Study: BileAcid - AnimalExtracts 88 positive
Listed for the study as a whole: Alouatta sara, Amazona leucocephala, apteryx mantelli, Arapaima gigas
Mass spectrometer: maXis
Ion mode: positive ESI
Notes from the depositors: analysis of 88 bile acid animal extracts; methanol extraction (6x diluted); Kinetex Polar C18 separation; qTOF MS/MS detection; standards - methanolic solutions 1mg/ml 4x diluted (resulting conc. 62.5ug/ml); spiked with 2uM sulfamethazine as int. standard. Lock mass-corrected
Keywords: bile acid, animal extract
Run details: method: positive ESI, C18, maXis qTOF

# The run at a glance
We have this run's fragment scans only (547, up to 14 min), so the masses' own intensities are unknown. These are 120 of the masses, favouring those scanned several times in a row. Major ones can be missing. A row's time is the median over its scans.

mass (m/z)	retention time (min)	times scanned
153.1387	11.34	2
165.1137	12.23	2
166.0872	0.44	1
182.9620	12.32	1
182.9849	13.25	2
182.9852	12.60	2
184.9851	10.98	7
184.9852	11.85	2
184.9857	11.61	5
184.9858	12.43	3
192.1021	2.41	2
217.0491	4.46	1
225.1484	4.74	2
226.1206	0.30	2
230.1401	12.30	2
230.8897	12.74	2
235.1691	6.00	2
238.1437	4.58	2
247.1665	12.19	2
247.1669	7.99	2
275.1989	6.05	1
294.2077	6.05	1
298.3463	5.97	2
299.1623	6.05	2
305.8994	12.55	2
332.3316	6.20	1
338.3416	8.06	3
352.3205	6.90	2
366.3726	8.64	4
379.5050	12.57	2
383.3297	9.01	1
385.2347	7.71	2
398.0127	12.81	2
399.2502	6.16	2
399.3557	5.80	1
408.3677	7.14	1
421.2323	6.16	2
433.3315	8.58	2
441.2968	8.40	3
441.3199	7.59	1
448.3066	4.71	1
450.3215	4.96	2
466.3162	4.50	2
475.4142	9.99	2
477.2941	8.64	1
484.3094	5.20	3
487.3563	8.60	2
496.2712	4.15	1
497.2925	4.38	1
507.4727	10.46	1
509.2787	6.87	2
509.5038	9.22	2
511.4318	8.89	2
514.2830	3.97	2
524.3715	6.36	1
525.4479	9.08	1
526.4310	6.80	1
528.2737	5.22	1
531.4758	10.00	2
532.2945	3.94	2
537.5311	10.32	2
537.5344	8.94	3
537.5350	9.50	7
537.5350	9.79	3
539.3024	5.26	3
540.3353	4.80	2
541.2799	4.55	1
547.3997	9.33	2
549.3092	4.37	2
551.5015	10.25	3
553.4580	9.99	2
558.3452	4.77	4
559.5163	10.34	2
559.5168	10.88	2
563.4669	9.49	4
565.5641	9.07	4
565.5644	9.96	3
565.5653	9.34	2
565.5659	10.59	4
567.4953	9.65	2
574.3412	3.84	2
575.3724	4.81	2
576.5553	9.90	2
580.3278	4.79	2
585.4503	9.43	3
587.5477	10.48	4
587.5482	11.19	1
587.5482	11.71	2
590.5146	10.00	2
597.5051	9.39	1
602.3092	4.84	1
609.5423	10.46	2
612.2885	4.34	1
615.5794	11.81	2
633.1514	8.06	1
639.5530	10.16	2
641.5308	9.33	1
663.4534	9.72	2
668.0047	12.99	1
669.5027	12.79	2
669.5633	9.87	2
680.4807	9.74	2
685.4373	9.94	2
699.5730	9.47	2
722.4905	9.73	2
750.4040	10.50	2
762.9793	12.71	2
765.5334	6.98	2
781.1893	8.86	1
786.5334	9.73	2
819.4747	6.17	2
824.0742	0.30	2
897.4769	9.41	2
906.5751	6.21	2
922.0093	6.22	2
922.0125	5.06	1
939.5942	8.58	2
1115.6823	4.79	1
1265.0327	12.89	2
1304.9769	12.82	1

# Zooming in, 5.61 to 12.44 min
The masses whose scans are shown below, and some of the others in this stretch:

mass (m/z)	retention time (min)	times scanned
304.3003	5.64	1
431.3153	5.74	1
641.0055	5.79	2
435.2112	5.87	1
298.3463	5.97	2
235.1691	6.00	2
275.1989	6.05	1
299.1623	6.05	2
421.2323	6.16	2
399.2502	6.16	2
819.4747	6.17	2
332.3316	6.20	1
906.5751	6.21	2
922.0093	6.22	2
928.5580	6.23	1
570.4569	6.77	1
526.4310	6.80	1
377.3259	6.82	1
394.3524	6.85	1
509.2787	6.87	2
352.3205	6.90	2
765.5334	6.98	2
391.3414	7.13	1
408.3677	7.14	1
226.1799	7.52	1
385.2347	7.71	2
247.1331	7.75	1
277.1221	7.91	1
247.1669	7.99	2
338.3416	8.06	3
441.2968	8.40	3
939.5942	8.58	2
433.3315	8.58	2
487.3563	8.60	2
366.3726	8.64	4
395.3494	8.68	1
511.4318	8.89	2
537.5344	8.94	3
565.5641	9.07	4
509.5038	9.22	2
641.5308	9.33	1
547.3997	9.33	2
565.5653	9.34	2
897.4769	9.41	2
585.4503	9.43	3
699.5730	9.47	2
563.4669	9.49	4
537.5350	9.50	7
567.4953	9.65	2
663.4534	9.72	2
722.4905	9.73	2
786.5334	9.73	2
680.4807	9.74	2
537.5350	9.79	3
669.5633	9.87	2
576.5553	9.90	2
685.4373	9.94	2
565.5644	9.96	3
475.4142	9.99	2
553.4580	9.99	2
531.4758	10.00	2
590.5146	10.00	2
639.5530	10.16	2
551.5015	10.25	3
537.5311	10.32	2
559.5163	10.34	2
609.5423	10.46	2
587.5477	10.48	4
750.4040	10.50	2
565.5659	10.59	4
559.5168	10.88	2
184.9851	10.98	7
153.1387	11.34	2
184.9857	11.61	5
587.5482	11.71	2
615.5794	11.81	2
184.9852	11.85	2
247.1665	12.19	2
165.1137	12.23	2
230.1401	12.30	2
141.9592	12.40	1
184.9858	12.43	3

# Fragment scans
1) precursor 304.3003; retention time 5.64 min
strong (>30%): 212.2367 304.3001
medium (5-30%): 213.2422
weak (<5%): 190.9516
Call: Composition C21H38N+; not identified further. (p = 1.00). Likely class: Benzene and substituted derivatives.
Peak assignments:
304.3001 C21H38N+ (precursor)
212.2367 C14H30N+ loss of C7H8

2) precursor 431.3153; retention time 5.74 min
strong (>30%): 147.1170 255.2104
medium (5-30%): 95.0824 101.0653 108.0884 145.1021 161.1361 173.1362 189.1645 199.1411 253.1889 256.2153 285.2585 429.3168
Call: Composition C27H43O4+; not identified further. (p = 0.94).
Peak assignments:
255.2104 C19H27+ loss of C8H16O4
189.1645 C14H21+
147.1170 C11H15+

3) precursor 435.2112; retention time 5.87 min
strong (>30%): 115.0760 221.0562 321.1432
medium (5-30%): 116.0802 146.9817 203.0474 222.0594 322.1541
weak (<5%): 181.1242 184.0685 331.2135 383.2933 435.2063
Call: Likely formula C18H37O8P ([M+Na]+, ion C18H37NaO8P+). (p = 0.96).
Peak assignments:
435.2063 C18H37NaO8P+ (precursor)
321.1432 C12H27NaO6P+ loss of C6H10O2
146.9817 C2H5NaO4P+
115.0760 C6H11O2+
Structure candidates for C18H37O8P [M+Na]+, most likely first:
11% bis(2-butoxyethyl) 2-(4-oxobutoxy)ethyl phosphate, CCCCOCCOP(=O)(OCCOCCCC)OCCOCCCC=O
8% CCCCOCCOP(=O)(OCCOCCCC)OCCOC(=O)CCC (in silico)
3% CCCCOCCOP(=O)(OCCOCCCC)OCCOC(=O)C(C)C (in silico)
78% something else

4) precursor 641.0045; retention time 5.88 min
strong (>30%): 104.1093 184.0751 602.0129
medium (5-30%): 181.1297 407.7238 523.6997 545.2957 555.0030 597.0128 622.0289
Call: Neutral losses: CO2 to 597.0128, C3H2O3 to 555.0030. No confident formula. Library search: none.

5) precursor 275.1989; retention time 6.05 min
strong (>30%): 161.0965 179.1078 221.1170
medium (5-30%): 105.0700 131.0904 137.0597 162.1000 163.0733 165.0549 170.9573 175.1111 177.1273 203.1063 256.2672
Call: By mass alone: 137.0597 C8H9O2+, 105.0700 C8H9+. No confident formula. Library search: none.

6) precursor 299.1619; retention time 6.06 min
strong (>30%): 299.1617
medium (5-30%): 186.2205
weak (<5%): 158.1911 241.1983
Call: Composition C17H24NaO3+; not identified further. This ion alone may not settle the call.

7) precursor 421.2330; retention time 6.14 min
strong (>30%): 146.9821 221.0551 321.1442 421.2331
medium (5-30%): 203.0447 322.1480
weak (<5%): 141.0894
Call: Composition C18H39NaO7P+; not identified further. (p = 1.00). Likely class: Organic phosphoric acids and derivatives.
Peak assignments:
421.2331 C18H39NaO7P+ (precursor)
321.1442 C12H27NaO6P+ loss of C6H12O
221.0551 C6H15NaO5P+
203.0447 C6H13NaO4P+
146.9821 C2H5NaO4P+
141.0894 C6H14NaO2+

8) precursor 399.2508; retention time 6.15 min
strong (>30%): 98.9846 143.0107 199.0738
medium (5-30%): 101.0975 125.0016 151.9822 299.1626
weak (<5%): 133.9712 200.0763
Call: Likely Tri(butoxyethyl)phosphate, CCCCOCCOP(=O)(OCCOCCCC)OCCOCCCC (C18H39O7P, [M+H]+). (p = 0.87). Likely class: Organic phosphoric acids and derivatives.
Peak assignments:
199.0738 C6H16O5P+
143.0107 C2H8O5P+
98.9846 H4O4P+
Structure candidates for C18H39O7P [M+H]+, most likely first:
87% Tri(butoxyethyl)phosphate, CCCCOCCOP(=O)(OCCOCCCC)OCCOCCCC
13% something else

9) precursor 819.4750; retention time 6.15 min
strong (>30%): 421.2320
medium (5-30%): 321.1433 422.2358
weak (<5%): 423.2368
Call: Elutes with scan 8, and together they fit one molecule, C18H39O7P, as [M+H]+ there and [2M+Na]+ here. The ion is then C36H78NaO14P2+.
Peak assignments:
421.2320 C18H39NaO7P+
321.1433 C12H27NaO6P+

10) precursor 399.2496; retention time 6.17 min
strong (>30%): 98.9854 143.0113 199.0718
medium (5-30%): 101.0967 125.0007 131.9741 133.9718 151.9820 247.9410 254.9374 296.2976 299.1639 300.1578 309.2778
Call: Ion formula probably C18H40O7P+.

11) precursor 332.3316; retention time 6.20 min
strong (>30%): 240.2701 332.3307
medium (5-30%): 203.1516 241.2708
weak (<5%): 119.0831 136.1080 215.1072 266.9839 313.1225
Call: Ion formula probably C23H42N+. This scan alone may not settle the call.

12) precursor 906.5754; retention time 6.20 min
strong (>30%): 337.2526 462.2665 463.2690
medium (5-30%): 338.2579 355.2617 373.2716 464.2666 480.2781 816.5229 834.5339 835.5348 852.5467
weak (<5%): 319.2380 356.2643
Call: [M+H]+ of C50H83NO11S; best candidate, uncertain: CC(CCC(=O)OC1CCC2(C)C(C1)CC(O)C1C2CC(O)C2(C)C(C(C)CCC(=O)NCCS(=O)(=O)O)CCC12)C1CCC2C3C(O)CC4CC(O)CCC4(C)C3CC(O)C12C. (p = 0.67). Likely class: Steroids and steroid derivatives.
Peak assignments:
834.5339 C50H76NO7S+
480.2781 C26H42NO5S+
464.2666 C22H42NO7S+
462.2665 C26H40NO4S+
355.2617 C24H35O2+
337.2526 C24H33O+
Structure candidates for C50H83NO11S [M+H]+, most likely first:
67% CC(CCC(=O)OC1CCC2(C)C(C1)CC(O)C1C2CC(O)C2(C)C(C(C)CCC(=O)NCCS(=O)(=O)O)CCC12)C1CCC2C3C(O)CC4CC(O)CCC4(C)C3CC(O)C12C
12% CC(CCC(=O)NCCS(=O)(=O)OC1CCC2(C)C(C1)CC(O)C1C2CC(O)C2(C)C(C(C)CCC(=O)O)CCC12)C1CCC2C3C(O)CC4CC(O)CCC4(C)C3CC(O)C12C
21% something else

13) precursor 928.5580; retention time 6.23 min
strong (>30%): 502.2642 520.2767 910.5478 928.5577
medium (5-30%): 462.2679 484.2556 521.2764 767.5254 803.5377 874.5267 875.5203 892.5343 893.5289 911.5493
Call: Appears at about the same time as scan 12, and together they fit one molecule, C50H83NO11S, as [M+H]+ there and [M+Na]+ here. [M+Na]+ of C50H83NO11S; best candidate, uncertain: CC(CCC(=O)OC1CCC2(C)C(C1)CC(O)C1C2CC(O)C2(C)C(C(C)CCC(=O)NCCS(=O)(=O)O)CCC12)C1CCC2C3C(O)CC4CC(O)CCC4(C)C3CC(O)C12C. (p = 0.61). Likely class: Steroids and steroid derivatives. This ion alone may not settle the call.
Peak assignments:
928.5577 C50H83NNaO11S+ (precursor)
910.5478 C50H81NNaO10S+ loss of H2O
803.5377 C46H77NO8S+•
520.2767 C21H46NO11S+
502.2642 C24H40NO10+
484.2556 C21H42NO9S+

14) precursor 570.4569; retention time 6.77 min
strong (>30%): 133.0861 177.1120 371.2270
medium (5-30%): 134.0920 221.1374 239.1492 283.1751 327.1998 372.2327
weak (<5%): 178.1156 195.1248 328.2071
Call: Likely formula C29H60O9 ([M+NH4]+, ion C29H64NO9+). (p = 0.92). Likely class: Organooxygen compounds.
Peak assignments:
371.2270 C16H35O9+ loss of C13H29N
283.1751 C12H27O7+
239.1492 C10H23O6+
221.1374 C10H21O5+
177.1120 C8H17O4+
133.0861 C6H13O3+
Structure candidates for C29H60O9 [M+NH4]+, most likely first:
27% CCCCCCCCCCCC(C)OCCOCCOCCOCCOCCOCCOCCOCCO
18% CCCCCCCCCCCCCOCCOCCOCCOCCOCCOCCOCCOCCO
55% something else

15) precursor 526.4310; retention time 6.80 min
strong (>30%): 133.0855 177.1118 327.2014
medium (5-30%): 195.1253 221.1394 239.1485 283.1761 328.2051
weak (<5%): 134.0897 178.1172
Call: Likely formula C27H56O8 ([M+NH4]+, ion C27H60NO8+). (p = 0.98). Likely class: Organooxygen compounds.
Peak assignments:
327.2014 C14H31O8+ loss of C13H29N
239.1485 C10H23O6+
Structure candidates for C27H56O8 [M+NH4]+, most likely first:
17% CCCCCCCCCCCCCOCCOCCOCCOCCOCCOCCOCCO
9% CCCCCCCCCCCC(C)OCCOCCOCCOCCOCCOCCOCCO (in silico)
74% something else

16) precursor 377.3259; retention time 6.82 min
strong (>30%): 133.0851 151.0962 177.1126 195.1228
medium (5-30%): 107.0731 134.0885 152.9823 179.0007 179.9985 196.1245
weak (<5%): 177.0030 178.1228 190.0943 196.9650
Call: Likely formula C21H44O5 ([M+H]+, ion C21H45O5+). (p = 0.96). Likely class: Organooxygen compounds.
Peak assignments:
195.1228 C8H19O5+ loss of C13H26
151.0962 C6H15O4+
Structure candidates for C21H44O5 [M+H]+, most likely first:
45% 2-[2-[2-(2-tridecoxyethoxy)ethoxy]ethoxy]ethanol, CCCCCCCCCCCCCOCCOCCOCCOCCO
6% 2-[2-[2-[2-(11-methyldodecoxy)ethoxy]ethoxy]ethoxy]ethanol, CC(C)CCCCCCCCCCOCCOCCOCCOCCO
49% something else

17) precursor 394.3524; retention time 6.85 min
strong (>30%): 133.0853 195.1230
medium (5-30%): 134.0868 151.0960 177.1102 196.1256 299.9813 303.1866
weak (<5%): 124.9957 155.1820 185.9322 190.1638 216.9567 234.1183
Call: Comes out with scan 16, and together they fit one molecule, C21H44O5, as [M+H]+ there and [M+NH4]+ here. The ion is then C21H48NO5+.
Peak assignments:
195.1230 C8H19O5+ loss of C13H29N
151.0960 C6H15O4+

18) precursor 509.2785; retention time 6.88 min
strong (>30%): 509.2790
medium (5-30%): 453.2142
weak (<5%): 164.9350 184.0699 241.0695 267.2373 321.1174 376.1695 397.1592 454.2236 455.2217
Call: Ion formula probably C29H43NaO4P+. This ion alone may not settle the call.

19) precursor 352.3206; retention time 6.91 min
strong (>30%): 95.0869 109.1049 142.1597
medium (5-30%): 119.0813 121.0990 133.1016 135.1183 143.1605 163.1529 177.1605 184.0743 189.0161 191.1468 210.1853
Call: Ion formula probably C22H42NO2+. This scan alone may not settle the call.

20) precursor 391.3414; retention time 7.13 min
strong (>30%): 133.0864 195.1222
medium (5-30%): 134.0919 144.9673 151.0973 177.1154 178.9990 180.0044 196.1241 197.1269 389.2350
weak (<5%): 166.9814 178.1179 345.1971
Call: Composition C22H47O5+; not identified further. This ion alone may not settle the call. (p = 0.93).
Peak assignments:
195.1222 C8H19O5+ loss of C14H28
151.0973 C6H15O4+

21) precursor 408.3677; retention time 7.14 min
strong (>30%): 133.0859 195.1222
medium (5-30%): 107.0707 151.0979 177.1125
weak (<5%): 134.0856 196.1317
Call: Likely formula C22H46O5 ([M+NH4]+, ion C22H50NO5+). (p = 0.91). Likely class: Organooxygen compounds.
Peak assignments:
195.1222 C8H19O5+
107.0707 C4H11O3+
Structure candidates for C22H46O5 [M+NH4]+, most likely first:
47% 2-[2-[2-(2-tetradecoxyethoxy)ethoxy]ethoxy]ethanol, CCCCCCCCCCCCCCOCCOCCOCCOCCO
3% CCCCCCCCCCC(C)CCOCCOCCOCCOCCO (in silico)
50% something else

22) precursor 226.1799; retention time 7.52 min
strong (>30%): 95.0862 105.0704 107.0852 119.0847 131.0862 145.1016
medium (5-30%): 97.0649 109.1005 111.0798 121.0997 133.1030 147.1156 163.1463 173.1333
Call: Composition C13H24NO2+; not identified further. (p = 0.99).
Peak assignments:
173.1333 C13H17+ loss of 2 H2O + NH3
145.1016 C11H13+
131.0862 C10H11+
119.0847 C9H11+
111.0798 C7H11O+ loss of C6H13NO
109.1005 C8H13+ loss of C5H11NO2
107.0852 C8H11+ loss of C5H13NO2
105.0704 C8H9+
97.0649 C6H9O+ loss of C7H15NO
95.0862 C7H11+ loss of C6H13NO2

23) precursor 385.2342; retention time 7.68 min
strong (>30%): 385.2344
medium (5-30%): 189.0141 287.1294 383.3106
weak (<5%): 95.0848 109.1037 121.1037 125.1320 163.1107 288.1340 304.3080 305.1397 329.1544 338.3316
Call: Ion formula probably C22H34NaO4+.

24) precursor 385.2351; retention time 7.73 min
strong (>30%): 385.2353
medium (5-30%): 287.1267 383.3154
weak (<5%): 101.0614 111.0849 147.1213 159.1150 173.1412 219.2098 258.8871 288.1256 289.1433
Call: Likely formula C22H34O4 ([M+Na]+, ion C22H34NaO4+).

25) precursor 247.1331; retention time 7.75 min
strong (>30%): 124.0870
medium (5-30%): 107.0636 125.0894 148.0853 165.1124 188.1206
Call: By mass alone: 124.0870 C6H10N3+. No confident formula. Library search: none.

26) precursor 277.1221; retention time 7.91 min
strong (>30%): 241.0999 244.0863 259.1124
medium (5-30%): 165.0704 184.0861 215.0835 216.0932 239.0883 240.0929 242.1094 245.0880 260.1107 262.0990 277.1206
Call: Likely formula C19H16O2 ([M+H]+, ion C19H17O2+). (p = 0.93).
Peak assignments:
277.1206 C19H17O2+ (precursor)
262.0990 C18H14O2+•
259.1124 C19H15O+ loss of H2O
242.1094 C19H14+•
241.0999 C19H13+ loss of 2 H2O
240.0929 C19H12+•
216.0932 C17H12+•
165.0704 C13H9+ loss of C6H8O2

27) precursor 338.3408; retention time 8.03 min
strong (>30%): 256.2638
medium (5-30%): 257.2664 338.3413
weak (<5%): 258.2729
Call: [M+H]+ of C22H43NO; a weak lead is N-cyclohexylhexadecanamide, CCCCCCCCCCCCCCCC(=O)NC1CCCCC1 or something close to it. This scan alone may not settle the call. (p = 0.66).
Peak assignments:
338.3413 C22H44NO+ (precursor)
256.2638 C16H34NO+ loss of C6H10

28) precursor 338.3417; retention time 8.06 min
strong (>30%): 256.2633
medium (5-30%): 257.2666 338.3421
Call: [M+H]+ of C22H43NO; probably N-cyclohexylhexadecanamide, CCCCCCCCCCCCCCCC(=O)NC1CCCCC1 or a near isomer. (p = 0.75). Likely class: Fatty Acyls.
Peak assignments:
338.3421 C22H44NO+ (precursor)
256.2633 C16H34NO+ loss of C6H10

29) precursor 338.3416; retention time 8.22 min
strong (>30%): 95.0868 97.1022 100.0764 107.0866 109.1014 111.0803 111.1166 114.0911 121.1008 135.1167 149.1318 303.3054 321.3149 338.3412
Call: Composition C22H44NO+; not identified further. (p = 1.00).
Peak assignments:
338.3412 C22H44NO+ (precursor)
321.3149 C22H41O+ loss of NH3
149.1318 C11H17+
135.1167 C10H15+
121.1008 C9H13+
114.0911 C6H12NO+
111.1166 C8H15+
111.0803 C7H11O+
109.1014 C8H13+
100.0764 C5H10NO+

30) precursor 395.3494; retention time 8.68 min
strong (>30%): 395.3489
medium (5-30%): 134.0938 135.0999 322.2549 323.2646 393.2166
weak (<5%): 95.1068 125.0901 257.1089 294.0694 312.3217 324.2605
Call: Ion formula probably C28H44N+. What was isolated is the M+1 isotope of that ion.

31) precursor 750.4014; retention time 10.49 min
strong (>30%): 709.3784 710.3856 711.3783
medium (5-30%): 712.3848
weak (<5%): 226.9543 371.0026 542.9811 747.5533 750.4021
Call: Formula candidates: C37H61NNaO13+ 0.17. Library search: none.

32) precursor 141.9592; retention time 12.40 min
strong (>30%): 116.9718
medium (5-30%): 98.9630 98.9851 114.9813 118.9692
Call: Likely inorganic or metal-containing ion. (p = 0.65)

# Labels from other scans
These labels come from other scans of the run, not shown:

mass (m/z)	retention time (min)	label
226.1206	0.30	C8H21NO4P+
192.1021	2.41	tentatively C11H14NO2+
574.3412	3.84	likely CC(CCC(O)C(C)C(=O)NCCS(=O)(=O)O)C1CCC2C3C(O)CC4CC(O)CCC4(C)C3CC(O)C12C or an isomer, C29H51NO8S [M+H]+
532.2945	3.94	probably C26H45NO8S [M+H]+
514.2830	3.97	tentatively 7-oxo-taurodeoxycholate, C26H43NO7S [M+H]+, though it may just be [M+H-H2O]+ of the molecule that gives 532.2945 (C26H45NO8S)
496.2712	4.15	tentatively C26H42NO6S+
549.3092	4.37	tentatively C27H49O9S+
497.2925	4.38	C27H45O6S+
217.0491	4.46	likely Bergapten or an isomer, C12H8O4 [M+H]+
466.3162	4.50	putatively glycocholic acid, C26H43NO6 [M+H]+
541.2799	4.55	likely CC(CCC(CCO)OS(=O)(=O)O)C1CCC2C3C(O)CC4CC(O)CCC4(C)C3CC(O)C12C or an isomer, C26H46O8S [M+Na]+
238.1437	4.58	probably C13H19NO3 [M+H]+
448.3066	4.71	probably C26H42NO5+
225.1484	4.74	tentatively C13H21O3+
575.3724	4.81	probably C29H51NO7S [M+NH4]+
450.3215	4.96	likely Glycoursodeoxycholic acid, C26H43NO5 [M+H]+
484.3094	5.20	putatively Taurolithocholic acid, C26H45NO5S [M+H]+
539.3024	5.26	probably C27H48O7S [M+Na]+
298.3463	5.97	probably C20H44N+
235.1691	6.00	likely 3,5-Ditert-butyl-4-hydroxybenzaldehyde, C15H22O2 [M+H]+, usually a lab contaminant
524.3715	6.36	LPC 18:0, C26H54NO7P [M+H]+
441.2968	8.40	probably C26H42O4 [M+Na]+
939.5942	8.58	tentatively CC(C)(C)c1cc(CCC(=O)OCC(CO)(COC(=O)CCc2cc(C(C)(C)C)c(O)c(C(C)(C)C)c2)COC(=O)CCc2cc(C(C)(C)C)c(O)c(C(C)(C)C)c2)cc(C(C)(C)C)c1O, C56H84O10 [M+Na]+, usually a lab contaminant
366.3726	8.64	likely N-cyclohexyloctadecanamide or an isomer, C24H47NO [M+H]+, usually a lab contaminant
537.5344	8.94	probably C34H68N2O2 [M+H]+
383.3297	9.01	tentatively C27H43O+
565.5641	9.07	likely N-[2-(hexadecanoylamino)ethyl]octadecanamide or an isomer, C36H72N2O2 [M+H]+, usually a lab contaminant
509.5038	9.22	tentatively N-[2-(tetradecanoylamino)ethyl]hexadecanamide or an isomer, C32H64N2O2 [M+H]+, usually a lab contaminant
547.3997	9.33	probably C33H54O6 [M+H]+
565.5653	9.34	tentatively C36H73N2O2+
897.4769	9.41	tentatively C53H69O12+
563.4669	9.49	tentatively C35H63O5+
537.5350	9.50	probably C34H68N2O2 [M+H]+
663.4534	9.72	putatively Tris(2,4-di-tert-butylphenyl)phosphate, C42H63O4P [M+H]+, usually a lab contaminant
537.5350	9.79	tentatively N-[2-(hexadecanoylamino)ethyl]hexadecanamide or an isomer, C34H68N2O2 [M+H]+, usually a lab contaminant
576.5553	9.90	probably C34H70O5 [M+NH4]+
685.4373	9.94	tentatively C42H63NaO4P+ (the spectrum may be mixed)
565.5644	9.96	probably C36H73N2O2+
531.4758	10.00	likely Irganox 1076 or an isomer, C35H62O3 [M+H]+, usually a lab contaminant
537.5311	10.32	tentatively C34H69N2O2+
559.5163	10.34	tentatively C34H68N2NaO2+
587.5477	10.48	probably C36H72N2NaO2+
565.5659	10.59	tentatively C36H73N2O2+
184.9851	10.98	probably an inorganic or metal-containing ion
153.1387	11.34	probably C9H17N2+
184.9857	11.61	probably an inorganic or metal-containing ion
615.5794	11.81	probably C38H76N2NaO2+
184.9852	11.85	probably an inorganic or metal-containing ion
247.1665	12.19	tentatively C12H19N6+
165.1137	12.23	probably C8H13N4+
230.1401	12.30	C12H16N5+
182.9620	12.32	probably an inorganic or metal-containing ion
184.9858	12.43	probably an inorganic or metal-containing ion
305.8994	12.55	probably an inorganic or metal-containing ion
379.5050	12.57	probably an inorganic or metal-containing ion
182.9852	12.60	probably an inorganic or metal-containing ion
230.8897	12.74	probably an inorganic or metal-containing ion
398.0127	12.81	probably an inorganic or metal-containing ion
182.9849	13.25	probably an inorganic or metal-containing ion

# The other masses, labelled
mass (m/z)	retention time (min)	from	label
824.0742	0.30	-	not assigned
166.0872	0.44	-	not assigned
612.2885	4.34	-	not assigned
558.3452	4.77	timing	probably [M+H]+ of the molecule that gives 575.3724 (C29H51NO7S)
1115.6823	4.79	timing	probably [2M+H]+ of the molecule that gives 575.3724 (C29H51NO7S)
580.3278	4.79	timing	probably [M+Na]+ of the molecule that gives 575.3724 (C29H51NO7S)
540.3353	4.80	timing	probably [M+H-H2O]+ of the molecule that gives 575.3724 (C29H51NO7S)
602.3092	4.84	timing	probably [M+2Na-H]+ of the molecule that gives 575.3724 (C29H51NO7S)
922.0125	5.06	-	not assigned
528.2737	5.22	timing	probably [M+2Na-H]+ of the molecule that gives 484.3094 (putatively Taurolithocholic acid)
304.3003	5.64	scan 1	C21H38N+
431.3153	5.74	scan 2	C27H43O4+
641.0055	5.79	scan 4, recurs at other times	not assigned (perhaps background, or a peak's tail)
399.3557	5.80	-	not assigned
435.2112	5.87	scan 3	probably C18H37O8P [M+Na]+
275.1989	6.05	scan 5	not assigned
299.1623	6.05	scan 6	probably C17H24NaO3+
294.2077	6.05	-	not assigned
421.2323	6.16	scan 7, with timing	probably [M+Na]+ of the molecule that gives 399.2502 (likely Tri(butoxyethyl)phosphate), usually a lab contaminant
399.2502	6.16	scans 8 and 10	likely Tri(butoxyethyl)phosphate, C18H39O7P [M+H]+, usually a lab contaminant
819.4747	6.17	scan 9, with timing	probably [2M+Na]+ of the molecule that gives 399.2502 (likely Tri(butoxyethyl)phosphate), usually a lab contaminant
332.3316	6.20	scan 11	tentatively C23H42N+
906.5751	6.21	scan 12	tentatively CC(CCC(=O)OC1CCC2(C)C(C1)CC(O)C1C2CC(O)C2(C)C(C(C)CCC(=O)NCCS(=O)(=O)O)CCC12)C1CCC2C3C(O)CC4CC(O)CCC4(C)C3CC(O)C12C, C50H83NO11S [M+H]+
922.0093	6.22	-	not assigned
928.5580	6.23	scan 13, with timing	probably [M+Na]+ of the molecule that gives 906.5751 (C50H83NO11S)
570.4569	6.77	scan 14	probably C29H60O9 [M+NH4]+
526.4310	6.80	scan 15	probably C27H56O8 [M+NH4]+
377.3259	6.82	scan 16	probably C21H44O5 [M+H]+
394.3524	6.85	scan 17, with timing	probably [M+NH4]+ of the molecule that gives 377.3259 (C21H44O5)
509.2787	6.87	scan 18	tentatively C29H43NaO4P+
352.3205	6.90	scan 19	tentatively C22H42NO2+
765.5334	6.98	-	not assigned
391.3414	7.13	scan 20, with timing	probably [M+H]+ of the molecule that gives 408.3677 (C22H46O5)
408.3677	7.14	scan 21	probably C22H46O5 [M+NH4]+
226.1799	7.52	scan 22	C13H24NO2+
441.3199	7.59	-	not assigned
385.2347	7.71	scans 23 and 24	probably C22H34O4 [M+Na]+
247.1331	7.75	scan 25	not assigned
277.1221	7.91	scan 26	probably C19H16O2 [M+H]+
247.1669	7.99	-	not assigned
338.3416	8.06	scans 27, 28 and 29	likely N-cyclohexylhexadecanamide or an isomer, C22H43NO [M+H]+, usually a lab contaminant
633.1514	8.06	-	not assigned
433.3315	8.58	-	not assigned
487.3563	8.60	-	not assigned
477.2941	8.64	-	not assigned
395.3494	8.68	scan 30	perhaps an isotope peak of C28H44N+
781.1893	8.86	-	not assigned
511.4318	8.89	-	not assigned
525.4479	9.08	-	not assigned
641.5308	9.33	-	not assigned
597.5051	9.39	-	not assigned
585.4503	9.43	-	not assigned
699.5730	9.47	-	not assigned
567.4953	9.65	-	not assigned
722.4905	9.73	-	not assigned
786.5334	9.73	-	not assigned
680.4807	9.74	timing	probably [M+NH4]+ of the molecule that gives 663.4534 (putatively Tris(2,4-di-tert-butylphenyl)phosphate), usually a lab contaminant
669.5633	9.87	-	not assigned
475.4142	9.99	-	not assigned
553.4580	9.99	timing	probably [M+Na]+ of the molecule that gives 531.4758 (likely Irganox 1076 or an isomer), usually a lab contaminant
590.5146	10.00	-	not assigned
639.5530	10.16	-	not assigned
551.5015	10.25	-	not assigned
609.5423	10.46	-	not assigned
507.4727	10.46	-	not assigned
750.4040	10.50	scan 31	not assigned
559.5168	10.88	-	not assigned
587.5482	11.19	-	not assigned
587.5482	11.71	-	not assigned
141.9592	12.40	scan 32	probably an inorganic or metal-containing ion
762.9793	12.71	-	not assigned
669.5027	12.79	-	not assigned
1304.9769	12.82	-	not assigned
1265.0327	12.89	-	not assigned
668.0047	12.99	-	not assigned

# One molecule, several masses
- At 4.81 min, 6 masses probably come from one molecule, C29H51NO7S: 575.3724 [M+NH4]+, 558.3452 [M+H]+, 580.3278 [M+Na]+, 540.3353 [M+H-H2O]+, 602.3092 [M+2Na-H]+ and 1115.6823 [2M+H]+.
- At 5.20 min, 2 masses probably come from one molecule, putatively Taurolithocholic acid (C26H45NO5S): 484.3094 [M+H]+ and 528.2737 [M+2Na-H]+.
- At 6.16 min, 3 masses probably come from one molecule, likely Tri(butoxyethyl)phosphate (C18H39O7P), usually a lab contaminant: 399.2502 [M+H]+, 421.2323 [M+Na]+ and 819.4747 [2M+Na]+.
- At 6.21 min, 2 masses probably come from one molecule, tentatively CC(CCC(=O)OC1CCC2(C)C(C1)CC(O)C1C2CC(O)C2(C)C(C(C)CCC(=O)NCCS(=O)(=O)O)CCC12)C1CCC2C3C(O)CC4CC(O)CCC4(C)C3CC(O)C12C (C50H83NO11S): 906.5751 [M+H]+ and 928.5580 [M+Na]+.
- At 6.82 min, 2 masses probably come from one molecule, C21H44O5: 377.3259 [M+H]+ and 394.3524 [M+NH4]+.
- At 7.14 min, 2 masses probably come from one molecule, C22H46O5: 408.3677 [M+NH4]+ and 391.3414 [M+H]+.
- At 9.72 min, 2 masses probably come from one molecule, putatively Tris(2,4-di-tert-butylphenyl)phosphate (C42H63O4P), usually a lab contaminant: 663.4534 [M+H]+ and 680.4807 [M+NH4]+.
- At 10.00 min, 2 masses probably come from one molecule, likely Irganox 1076 or an isomer (C35H62O3), usually a lab contaminant: 531.4758 [M+H]+ and 553.4580 [M+Na]+.